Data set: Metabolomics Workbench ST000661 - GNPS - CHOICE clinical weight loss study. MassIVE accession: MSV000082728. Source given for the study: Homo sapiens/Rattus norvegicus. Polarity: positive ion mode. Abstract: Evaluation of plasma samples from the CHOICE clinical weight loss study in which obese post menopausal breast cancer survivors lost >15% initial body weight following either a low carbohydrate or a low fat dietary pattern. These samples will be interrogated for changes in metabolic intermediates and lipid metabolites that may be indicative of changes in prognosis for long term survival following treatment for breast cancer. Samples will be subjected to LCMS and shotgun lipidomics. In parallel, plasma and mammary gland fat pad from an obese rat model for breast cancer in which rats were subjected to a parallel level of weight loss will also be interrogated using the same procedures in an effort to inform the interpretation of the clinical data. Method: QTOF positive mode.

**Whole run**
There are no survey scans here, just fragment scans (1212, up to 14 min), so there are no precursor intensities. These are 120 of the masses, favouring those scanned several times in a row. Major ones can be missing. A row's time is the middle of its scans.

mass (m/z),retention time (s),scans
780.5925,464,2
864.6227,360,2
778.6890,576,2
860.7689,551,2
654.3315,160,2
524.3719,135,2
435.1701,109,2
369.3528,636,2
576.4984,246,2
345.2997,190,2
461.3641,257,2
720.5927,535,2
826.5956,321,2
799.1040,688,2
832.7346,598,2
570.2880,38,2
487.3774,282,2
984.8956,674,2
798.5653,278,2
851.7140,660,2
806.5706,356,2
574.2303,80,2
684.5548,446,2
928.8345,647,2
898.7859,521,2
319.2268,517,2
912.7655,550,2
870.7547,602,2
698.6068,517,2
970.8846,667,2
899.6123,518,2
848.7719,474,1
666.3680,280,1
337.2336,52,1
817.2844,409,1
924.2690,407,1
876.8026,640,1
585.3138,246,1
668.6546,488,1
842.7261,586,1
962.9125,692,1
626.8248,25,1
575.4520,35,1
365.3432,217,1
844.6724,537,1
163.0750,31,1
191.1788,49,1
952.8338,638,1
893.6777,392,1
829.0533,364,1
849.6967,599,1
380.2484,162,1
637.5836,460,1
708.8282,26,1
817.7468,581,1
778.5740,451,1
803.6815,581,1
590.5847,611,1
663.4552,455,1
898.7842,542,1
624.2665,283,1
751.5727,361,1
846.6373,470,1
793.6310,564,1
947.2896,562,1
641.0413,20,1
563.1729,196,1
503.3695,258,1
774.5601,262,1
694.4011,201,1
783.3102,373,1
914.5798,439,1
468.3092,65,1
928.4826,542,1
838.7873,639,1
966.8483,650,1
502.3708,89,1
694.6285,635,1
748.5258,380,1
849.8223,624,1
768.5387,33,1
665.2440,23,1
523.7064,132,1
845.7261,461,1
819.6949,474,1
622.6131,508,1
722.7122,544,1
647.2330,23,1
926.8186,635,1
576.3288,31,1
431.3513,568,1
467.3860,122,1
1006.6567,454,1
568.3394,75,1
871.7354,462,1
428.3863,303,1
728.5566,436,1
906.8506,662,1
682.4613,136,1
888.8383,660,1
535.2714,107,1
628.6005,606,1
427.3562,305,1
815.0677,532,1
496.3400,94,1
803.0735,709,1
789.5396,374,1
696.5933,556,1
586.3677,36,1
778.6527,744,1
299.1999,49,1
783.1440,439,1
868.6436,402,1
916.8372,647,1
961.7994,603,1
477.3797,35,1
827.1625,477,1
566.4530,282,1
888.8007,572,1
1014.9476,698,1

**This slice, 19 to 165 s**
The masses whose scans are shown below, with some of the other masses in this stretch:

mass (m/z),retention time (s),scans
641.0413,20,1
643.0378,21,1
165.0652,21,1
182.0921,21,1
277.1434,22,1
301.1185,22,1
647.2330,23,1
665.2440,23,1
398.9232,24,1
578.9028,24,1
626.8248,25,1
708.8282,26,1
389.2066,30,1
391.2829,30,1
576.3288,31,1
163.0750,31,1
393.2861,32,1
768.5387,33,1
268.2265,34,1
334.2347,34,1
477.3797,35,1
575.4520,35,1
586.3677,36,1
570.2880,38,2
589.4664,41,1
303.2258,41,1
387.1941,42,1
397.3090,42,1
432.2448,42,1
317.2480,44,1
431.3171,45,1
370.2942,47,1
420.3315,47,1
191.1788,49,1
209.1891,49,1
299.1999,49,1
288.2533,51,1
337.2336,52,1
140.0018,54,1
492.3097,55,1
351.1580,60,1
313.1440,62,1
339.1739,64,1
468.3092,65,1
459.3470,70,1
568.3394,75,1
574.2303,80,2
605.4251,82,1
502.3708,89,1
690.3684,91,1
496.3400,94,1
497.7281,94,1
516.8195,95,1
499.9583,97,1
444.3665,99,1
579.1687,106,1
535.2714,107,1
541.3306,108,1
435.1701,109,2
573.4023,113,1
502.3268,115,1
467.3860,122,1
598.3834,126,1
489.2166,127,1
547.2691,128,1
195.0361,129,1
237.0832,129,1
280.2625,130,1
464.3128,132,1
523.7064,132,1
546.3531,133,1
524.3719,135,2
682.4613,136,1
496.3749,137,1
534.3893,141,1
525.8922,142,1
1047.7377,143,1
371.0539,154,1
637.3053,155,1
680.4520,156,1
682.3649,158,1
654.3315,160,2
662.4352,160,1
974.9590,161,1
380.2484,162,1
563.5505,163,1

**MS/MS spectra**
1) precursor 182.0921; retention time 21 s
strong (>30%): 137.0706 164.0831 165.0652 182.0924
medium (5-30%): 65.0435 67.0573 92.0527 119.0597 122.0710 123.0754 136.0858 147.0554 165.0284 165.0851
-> Likely formula C8H11N3O2 ([M+H]+, ion C8H12N3O2+). Confidence 0.82.
Peak formulas, by exact mass:
- 119.0597 = C7H7N2+ (loss of CH5NO2)
- 122.0710 = C6H8N3+ (loss of C2H4O2)
- 137.0706 = C7H9N2O+ (loss of CH3NO)
- 147.0554 = C8H7N2O+ (loss of H2O + NH3)
- 165.0652 = C8H9N2O2+ (loss of NH3)
- 182.0924 = precursor

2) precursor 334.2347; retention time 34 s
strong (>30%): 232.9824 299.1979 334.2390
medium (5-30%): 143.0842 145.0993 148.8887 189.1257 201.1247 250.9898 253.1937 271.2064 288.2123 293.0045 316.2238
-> Losses from the precursor: H2O to 316.2238, H2O + NH3 to 299.1979.

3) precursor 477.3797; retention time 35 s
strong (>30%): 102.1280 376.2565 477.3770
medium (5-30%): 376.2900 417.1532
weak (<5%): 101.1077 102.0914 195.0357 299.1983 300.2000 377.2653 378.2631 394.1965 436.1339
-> By mass alone: 102.1280 C6H16N+, 101.1077 C5H13N2+.

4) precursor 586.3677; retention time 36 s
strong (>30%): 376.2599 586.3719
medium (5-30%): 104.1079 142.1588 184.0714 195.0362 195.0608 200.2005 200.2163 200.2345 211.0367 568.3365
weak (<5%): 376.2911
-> By mass alone: 142.1588 C9H20N+, 104.1079 C5H14NO+. Often a marker: 104.1079 (choline); isomers are possible.

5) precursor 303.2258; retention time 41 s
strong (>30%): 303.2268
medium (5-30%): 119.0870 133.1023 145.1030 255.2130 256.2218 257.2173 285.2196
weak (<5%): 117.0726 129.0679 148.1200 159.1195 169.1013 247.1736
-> No confident match or formula.

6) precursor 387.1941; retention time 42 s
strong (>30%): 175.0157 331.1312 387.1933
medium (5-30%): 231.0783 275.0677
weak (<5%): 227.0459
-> Ranked ion formulas (unconfirmed): C19H32O6P+ 0.37. Losses from the precursor: C4H8 to 331.1312.

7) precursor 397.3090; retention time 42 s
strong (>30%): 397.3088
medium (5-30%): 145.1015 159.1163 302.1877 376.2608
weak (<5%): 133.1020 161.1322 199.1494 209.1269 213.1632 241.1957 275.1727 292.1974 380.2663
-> Ion formula probably C27H41O2+. The call may need more than this one scan.

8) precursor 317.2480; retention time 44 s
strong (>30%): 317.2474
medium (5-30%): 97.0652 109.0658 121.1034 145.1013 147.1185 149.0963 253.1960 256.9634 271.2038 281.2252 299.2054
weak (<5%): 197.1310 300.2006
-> Likely formula C21H32O2 ([M+H]+, ion C21H33O2+).

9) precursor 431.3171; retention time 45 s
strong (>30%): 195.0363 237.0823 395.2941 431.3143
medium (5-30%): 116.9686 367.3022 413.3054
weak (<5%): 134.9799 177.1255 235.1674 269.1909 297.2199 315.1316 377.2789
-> Ion formula probably C27H43O4+.

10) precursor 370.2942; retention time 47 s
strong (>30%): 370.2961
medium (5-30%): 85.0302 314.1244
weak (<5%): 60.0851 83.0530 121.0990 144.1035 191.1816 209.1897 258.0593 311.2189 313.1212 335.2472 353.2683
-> Ion formula probably C21H40NO4+. A better scan would help confirm this.

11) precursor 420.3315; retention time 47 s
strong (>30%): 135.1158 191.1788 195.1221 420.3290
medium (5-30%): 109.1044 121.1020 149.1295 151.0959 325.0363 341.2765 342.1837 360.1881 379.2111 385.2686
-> Ranked ion formulas (unconfirmed): C22H46NO6+ 0.86. Assuming C22H46NO6+: assigned ions: 195.1221 C8H19O5+, 191.1788 C14H23+, 151.0959 C6H15O4+, 135.1158 C10H15+, 121.1020 C9H13+.

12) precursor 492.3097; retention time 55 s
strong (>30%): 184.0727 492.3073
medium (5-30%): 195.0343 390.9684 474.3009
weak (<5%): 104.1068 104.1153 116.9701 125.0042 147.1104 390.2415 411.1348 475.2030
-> LPC 16:2, C24H46NO7P, [M+H]+; lysophosphatidylcholine by its class-specific fragments. Double-bond position and branching are not determined.
Peak formulas, by exact mass:
- 104.1068 = C5H14NO+
- 184.0727 = C5H15NO4P+
- 390.2415 = C19H37NO5P+ (loss of C5H10O2)
- 474.3009 = C24H45NO6P+ (loss of H2O)
- 492.3073 = precursor

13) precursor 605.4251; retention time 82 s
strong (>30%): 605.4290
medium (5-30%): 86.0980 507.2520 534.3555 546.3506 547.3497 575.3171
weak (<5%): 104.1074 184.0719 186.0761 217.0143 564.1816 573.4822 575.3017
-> Losses from the precursor: C3H9N to 546.3506. By mass alone: 104.1074 C5H14NO+. Often a marker: 104.1074 (choline); isomers are possible.

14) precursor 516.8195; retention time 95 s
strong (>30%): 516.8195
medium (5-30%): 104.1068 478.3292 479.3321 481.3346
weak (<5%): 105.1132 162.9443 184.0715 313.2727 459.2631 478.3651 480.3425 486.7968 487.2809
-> By mass alone: 104.1068 C5H14NO+. Often a marker: 104.1068 (choline); isomers are possible.

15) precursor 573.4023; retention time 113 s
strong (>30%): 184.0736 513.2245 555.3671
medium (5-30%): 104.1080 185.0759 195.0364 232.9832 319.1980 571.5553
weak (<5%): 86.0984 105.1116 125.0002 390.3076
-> Ion formula probably C30H58N2O6P+. Confidence 0.73.
Peak formulas, by exact mass:
- 104.1080 = C5H14NO+
- 184.0736 = C5H15NO4P+
- 555.3671 = C30H54NO6P+•

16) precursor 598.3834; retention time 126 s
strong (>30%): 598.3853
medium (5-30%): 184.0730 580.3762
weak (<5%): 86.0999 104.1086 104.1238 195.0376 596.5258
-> Ranked ion formulas (unconfirmed): C32H53N3NaO6+ 0.24; C30H58NNaO7P+ 0.08.

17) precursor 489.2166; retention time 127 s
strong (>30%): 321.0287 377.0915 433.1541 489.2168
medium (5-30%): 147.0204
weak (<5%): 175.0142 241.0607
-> Ion formula probably C23H39O7P2+. Another ion of the same compound would help confirm this. Confidence 0.68.
Peak formulas, by exact mass:
- 147.0204 = C5H8O3P+
- 321.0287 = C11H15O7P2+ (loss of C12H24)
- 377.0915 = C15H23O7P2+ (loss of C8H16)
- 433.1541 = C19H31O7P2+ (loss of C4H8)
- 489.2168 = precursor

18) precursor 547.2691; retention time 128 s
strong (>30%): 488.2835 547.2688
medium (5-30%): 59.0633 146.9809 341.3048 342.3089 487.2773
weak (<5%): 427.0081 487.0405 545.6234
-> Ion formula probably C25H45N2O7P2+. Another ion of the same compound would help confirm this.

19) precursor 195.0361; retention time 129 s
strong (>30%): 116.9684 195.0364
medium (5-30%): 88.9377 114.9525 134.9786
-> Reads as inorganic or metal-containing ion. Confidence 0.80.

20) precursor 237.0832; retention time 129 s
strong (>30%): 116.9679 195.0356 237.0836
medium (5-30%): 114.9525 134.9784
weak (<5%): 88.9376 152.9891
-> Reads as inorganic or metal-containing ion. Confidence 0.93.

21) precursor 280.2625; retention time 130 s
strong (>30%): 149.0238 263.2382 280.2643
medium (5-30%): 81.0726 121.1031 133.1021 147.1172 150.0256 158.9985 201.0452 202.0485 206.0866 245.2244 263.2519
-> Ion formula probably C18H34NO+.

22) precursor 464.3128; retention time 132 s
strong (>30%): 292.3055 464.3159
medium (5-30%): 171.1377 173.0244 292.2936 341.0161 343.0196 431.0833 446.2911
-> Ion formula probably C23H47NO6P+.

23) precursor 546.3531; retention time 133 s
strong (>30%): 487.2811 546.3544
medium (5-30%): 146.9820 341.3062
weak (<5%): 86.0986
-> Probably LPC 18:0, C26H54NO7P, as [M+Na]+. Confidence 0.74.
Peak formulas, by exact mass:
- 146.9820 = C2H5NaO4P+
- 341.3062 = C21H41O3+
- 487.2811 = C23H45NaO7P+ (loss of C3H9N)
- 546.3544 = precursor

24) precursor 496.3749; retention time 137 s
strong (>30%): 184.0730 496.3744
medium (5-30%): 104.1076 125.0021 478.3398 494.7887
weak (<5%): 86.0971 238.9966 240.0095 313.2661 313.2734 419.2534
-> Likely formula C25H54NO6P ([M+H]+, ion C25H55NO6P+). Confidence 0.95. Class: Glycerophospholipids.
Peak formulas, by exact mass:
- 86.0971 = C5H12N+
- 104.1076 = C5H14NO+
- 184.0730 = C5H15NO4P+
- 496.3744 = precursor

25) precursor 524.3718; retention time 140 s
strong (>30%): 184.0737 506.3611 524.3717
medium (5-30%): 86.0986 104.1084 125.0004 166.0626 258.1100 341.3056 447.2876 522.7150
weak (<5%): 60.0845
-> Elutes with scan 23, and the two masses fit one molecule, C26H54NO7P, as [M+Na]+ there and [M+H]+ here. Level 3: LPC 18:0 | C26H54NO7P | [M+H]+.
Peak formulas, by exact mass:
- 125.0004 = C2H6O4P+
- 166.0626 = C5H13NO3P+
- 184.0737 = C5H15NO4P+
- 258.1100 = C8H21NO6P+
- 341.3056 = C21H41O3+ (loss of C5H14NO4P)
- 447.2876 = C23H44O6P+
- 506.3611 = C26H53NO6P+ (loss of H2O)
- 524.3717 = precursor

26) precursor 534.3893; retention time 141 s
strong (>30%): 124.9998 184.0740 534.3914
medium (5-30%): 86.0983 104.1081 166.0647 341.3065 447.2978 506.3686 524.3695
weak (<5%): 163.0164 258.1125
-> Likely formula C28H56NO6P ([M+H]+, ion C28H57NO6P+). Confidence 0.87. Class: Glycerophospholipids.
Peak formulas, by exact mass:
- 124.9998 = C2H6O4P+
- 166.0647 = C12H8N+
- 184.0740 = C5H15NO4P+
- 341.3065 = C21H41O3+ (loss of C7H16NO3P)
- 534.3914 = precursor

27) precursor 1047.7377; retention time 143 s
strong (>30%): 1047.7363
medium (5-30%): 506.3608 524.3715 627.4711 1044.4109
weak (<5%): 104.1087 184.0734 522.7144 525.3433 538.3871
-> The ion is C52H109N2O14P2+.

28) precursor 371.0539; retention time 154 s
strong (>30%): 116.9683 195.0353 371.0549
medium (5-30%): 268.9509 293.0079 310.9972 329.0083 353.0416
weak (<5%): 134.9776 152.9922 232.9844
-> Reads as metal adduct ion. Confidence 0.78.

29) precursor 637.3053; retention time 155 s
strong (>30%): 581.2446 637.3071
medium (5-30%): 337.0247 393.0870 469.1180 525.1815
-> Ion formula probably C33H51O8P2+. Another ion of the same compound would help confirm this. Confidence 0.76.
Peak formulas, by exact mass:
- 393.0870 = C15H23O8P2+
- 469.1180 = C21H27O8P2+ (loss of C12H24)
- 525.1815 = C25H35O8P2+ (loss of C8H16)
- 581.2446 = C29H43O8P2+ (loss of C4H8)
- 637.3071 = precursor

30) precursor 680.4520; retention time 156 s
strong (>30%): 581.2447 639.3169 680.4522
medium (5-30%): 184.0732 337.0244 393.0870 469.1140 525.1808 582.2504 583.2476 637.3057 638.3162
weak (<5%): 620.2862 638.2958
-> Ion formula probably C34H67NO10P+. A better scan would help confirm this. Some main peaks are unassigned, so the spectrum may be mixed.

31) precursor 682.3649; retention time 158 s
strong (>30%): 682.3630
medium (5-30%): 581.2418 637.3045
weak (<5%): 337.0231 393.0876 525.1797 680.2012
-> Ranked ion formulas (unconfirmed): C31H56NO15+ 0.32. Losses from the precursor: C2H7N to 637.3045.

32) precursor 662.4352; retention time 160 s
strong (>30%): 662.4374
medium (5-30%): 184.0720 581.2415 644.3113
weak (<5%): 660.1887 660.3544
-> Ion formula probably C34H65NO9P+. A better scan would help confirm this. Confidence 0.72.

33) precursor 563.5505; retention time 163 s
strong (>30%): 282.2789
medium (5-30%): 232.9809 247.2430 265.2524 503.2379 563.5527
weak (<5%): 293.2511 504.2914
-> Tentatively the lipid FA 18:1 amide (C18H35NO, [2M+H]+). Another ion of the same compound would help confirm this. Confidence 0.62.
Peak formulas, by exact mass:
- 247.2430 = C18H31+
- 265.2524 = C18H33O+
- 282.2789 = C18H36NO+
- 563.5527 = precursor

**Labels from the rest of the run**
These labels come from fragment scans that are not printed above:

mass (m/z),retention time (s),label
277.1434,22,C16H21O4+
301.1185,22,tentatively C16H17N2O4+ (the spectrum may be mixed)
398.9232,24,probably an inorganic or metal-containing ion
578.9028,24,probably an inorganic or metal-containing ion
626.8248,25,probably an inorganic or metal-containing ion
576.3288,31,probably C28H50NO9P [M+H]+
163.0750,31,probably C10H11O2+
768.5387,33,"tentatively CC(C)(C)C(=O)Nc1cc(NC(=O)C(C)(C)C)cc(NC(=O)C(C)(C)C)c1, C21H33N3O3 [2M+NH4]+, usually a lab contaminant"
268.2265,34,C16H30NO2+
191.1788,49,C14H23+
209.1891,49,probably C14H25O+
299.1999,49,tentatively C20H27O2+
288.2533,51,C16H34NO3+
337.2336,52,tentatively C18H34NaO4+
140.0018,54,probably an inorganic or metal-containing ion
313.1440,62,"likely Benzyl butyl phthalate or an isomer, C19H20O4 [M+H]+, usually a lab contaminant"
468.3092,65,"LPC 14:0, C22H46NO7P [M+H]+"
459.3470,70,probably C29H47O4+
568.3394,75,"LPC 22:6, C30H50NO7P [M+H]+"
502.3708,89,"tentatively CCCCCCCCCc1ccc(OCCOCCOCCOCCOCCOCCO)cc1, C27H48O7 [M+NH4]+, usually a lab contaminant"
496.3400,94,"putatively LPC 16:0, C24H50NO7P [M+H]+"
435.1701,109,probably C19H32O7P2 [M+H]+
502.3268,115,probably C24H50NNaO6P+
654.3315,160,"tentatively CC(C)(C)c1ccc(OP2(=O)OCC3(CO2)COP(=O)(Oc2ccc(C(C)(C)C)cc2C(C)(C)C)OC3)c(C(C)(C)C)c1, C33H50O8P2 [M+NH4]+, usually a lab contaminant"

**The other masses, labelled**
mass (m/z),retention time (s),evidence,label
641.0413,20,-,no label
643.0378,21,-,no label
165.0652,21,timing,probably [M+H-NH3]+ of the molecule that gives 182.0921 (C8H11N3O2)
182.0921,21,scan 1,probably C8H11N3O2 [M+H]+
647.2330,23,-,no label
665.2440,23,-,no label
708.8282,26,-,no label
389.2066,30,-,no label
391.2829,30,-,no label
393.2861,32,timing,"probably [M+NH4]+ of the molecule that gives 768.5387 (C21H33N3O3), usually a lab contaminant"
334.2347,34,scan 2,no label
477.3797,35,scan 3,no label
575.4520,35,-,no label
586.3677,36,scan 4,no label
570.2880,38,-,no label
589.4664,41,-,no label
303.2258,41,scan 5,no label
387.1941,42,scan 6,no label
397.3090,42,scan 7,tentatively C27H41O2+
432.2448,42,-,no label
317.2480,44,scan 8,probably C21H32O2 [M+H]+
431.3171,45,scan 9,tentatively C27H43O4+
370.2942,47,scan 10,tentatively C21H40NO4+
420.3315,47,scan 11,no label
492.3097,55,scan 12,"LPC 16:2, C24H46NO7P [M+H]+"
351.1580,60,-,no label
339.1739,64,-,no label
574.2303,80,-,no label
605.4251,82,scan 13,no label
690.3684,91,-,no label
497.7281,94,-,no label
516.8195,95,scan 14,no label
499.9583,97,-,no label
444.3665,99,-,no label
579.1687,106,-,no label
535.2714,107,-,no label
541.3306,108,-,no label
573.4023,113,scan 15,tentatively C30H58N2O6P+
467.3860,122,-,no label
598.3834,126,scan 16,no label
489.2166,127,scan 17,tentatively C23H39O7P2+
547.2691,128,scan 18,tentatively C25H45N2O7P2+
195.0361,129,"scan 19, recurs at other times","probably an inorganic or metal-containing ion (perhaps background, or a peak's tail)"
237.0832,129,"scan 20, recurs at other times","probably an inorganic or metal-containing ion (perhaps background, or a peak's tail)"
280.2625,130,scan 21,tentatively C18H34NO+
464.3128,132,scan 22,tentatively C23H47NO6P+
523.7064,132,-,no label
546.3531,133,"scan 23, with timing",probably [M+Na]+ of the molecule that gives 524.3719 (LPC 18:0)
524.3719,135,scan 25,"LPC 18:0, C26H54NO7P [M+H]+"
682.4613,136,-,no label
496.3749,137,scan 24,probably C25H54NO6P [M+H]+
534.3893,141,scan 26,probably C28H56NO6P [M+H]+
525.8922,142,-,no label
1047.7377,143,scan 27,probably C52H109N2O14P2+
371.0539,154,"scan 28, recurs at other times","probably a metal adduct ion (perhaps background, or a peak's tail)"
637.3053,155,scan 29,tentatively C33H51O8P2+
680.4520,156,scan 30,tentatively C34H67NO10P+ (the spectrum may be mixed)
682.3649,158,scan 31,no label
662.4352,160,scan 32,tentatively C34H65NO9P+
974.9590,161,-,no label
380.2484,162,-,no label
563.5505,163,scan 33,"tentatively FA 18:1 amide, C18H35NO [2M+H]+, usually a lab contaminant"

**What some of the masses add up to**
- At 21 s, 2 masses probably come from one molecule, C8H11N3O2: 182.0921 [M+H]+ and 165.0652 [M+H-NH3]+.
- At 33 s, 2 masses probably come from one molecule, tentatively CC(C)(C)C(=O)Nc1cc(NC(=O)C(C)(C)C)cc(NC(=O)C(C)(C)C)c1 (C21H33N3O3), usually a lab contaminant: 768.5387 [2M+NH4]+ and 393.2861 [M+NH4]+.
- At 135 s, 2 masses probably come from one molecule, LPC 18:0 (C26H54NO7P): 524.3719 [M+H]+ and 546.3531 [M+Na]+.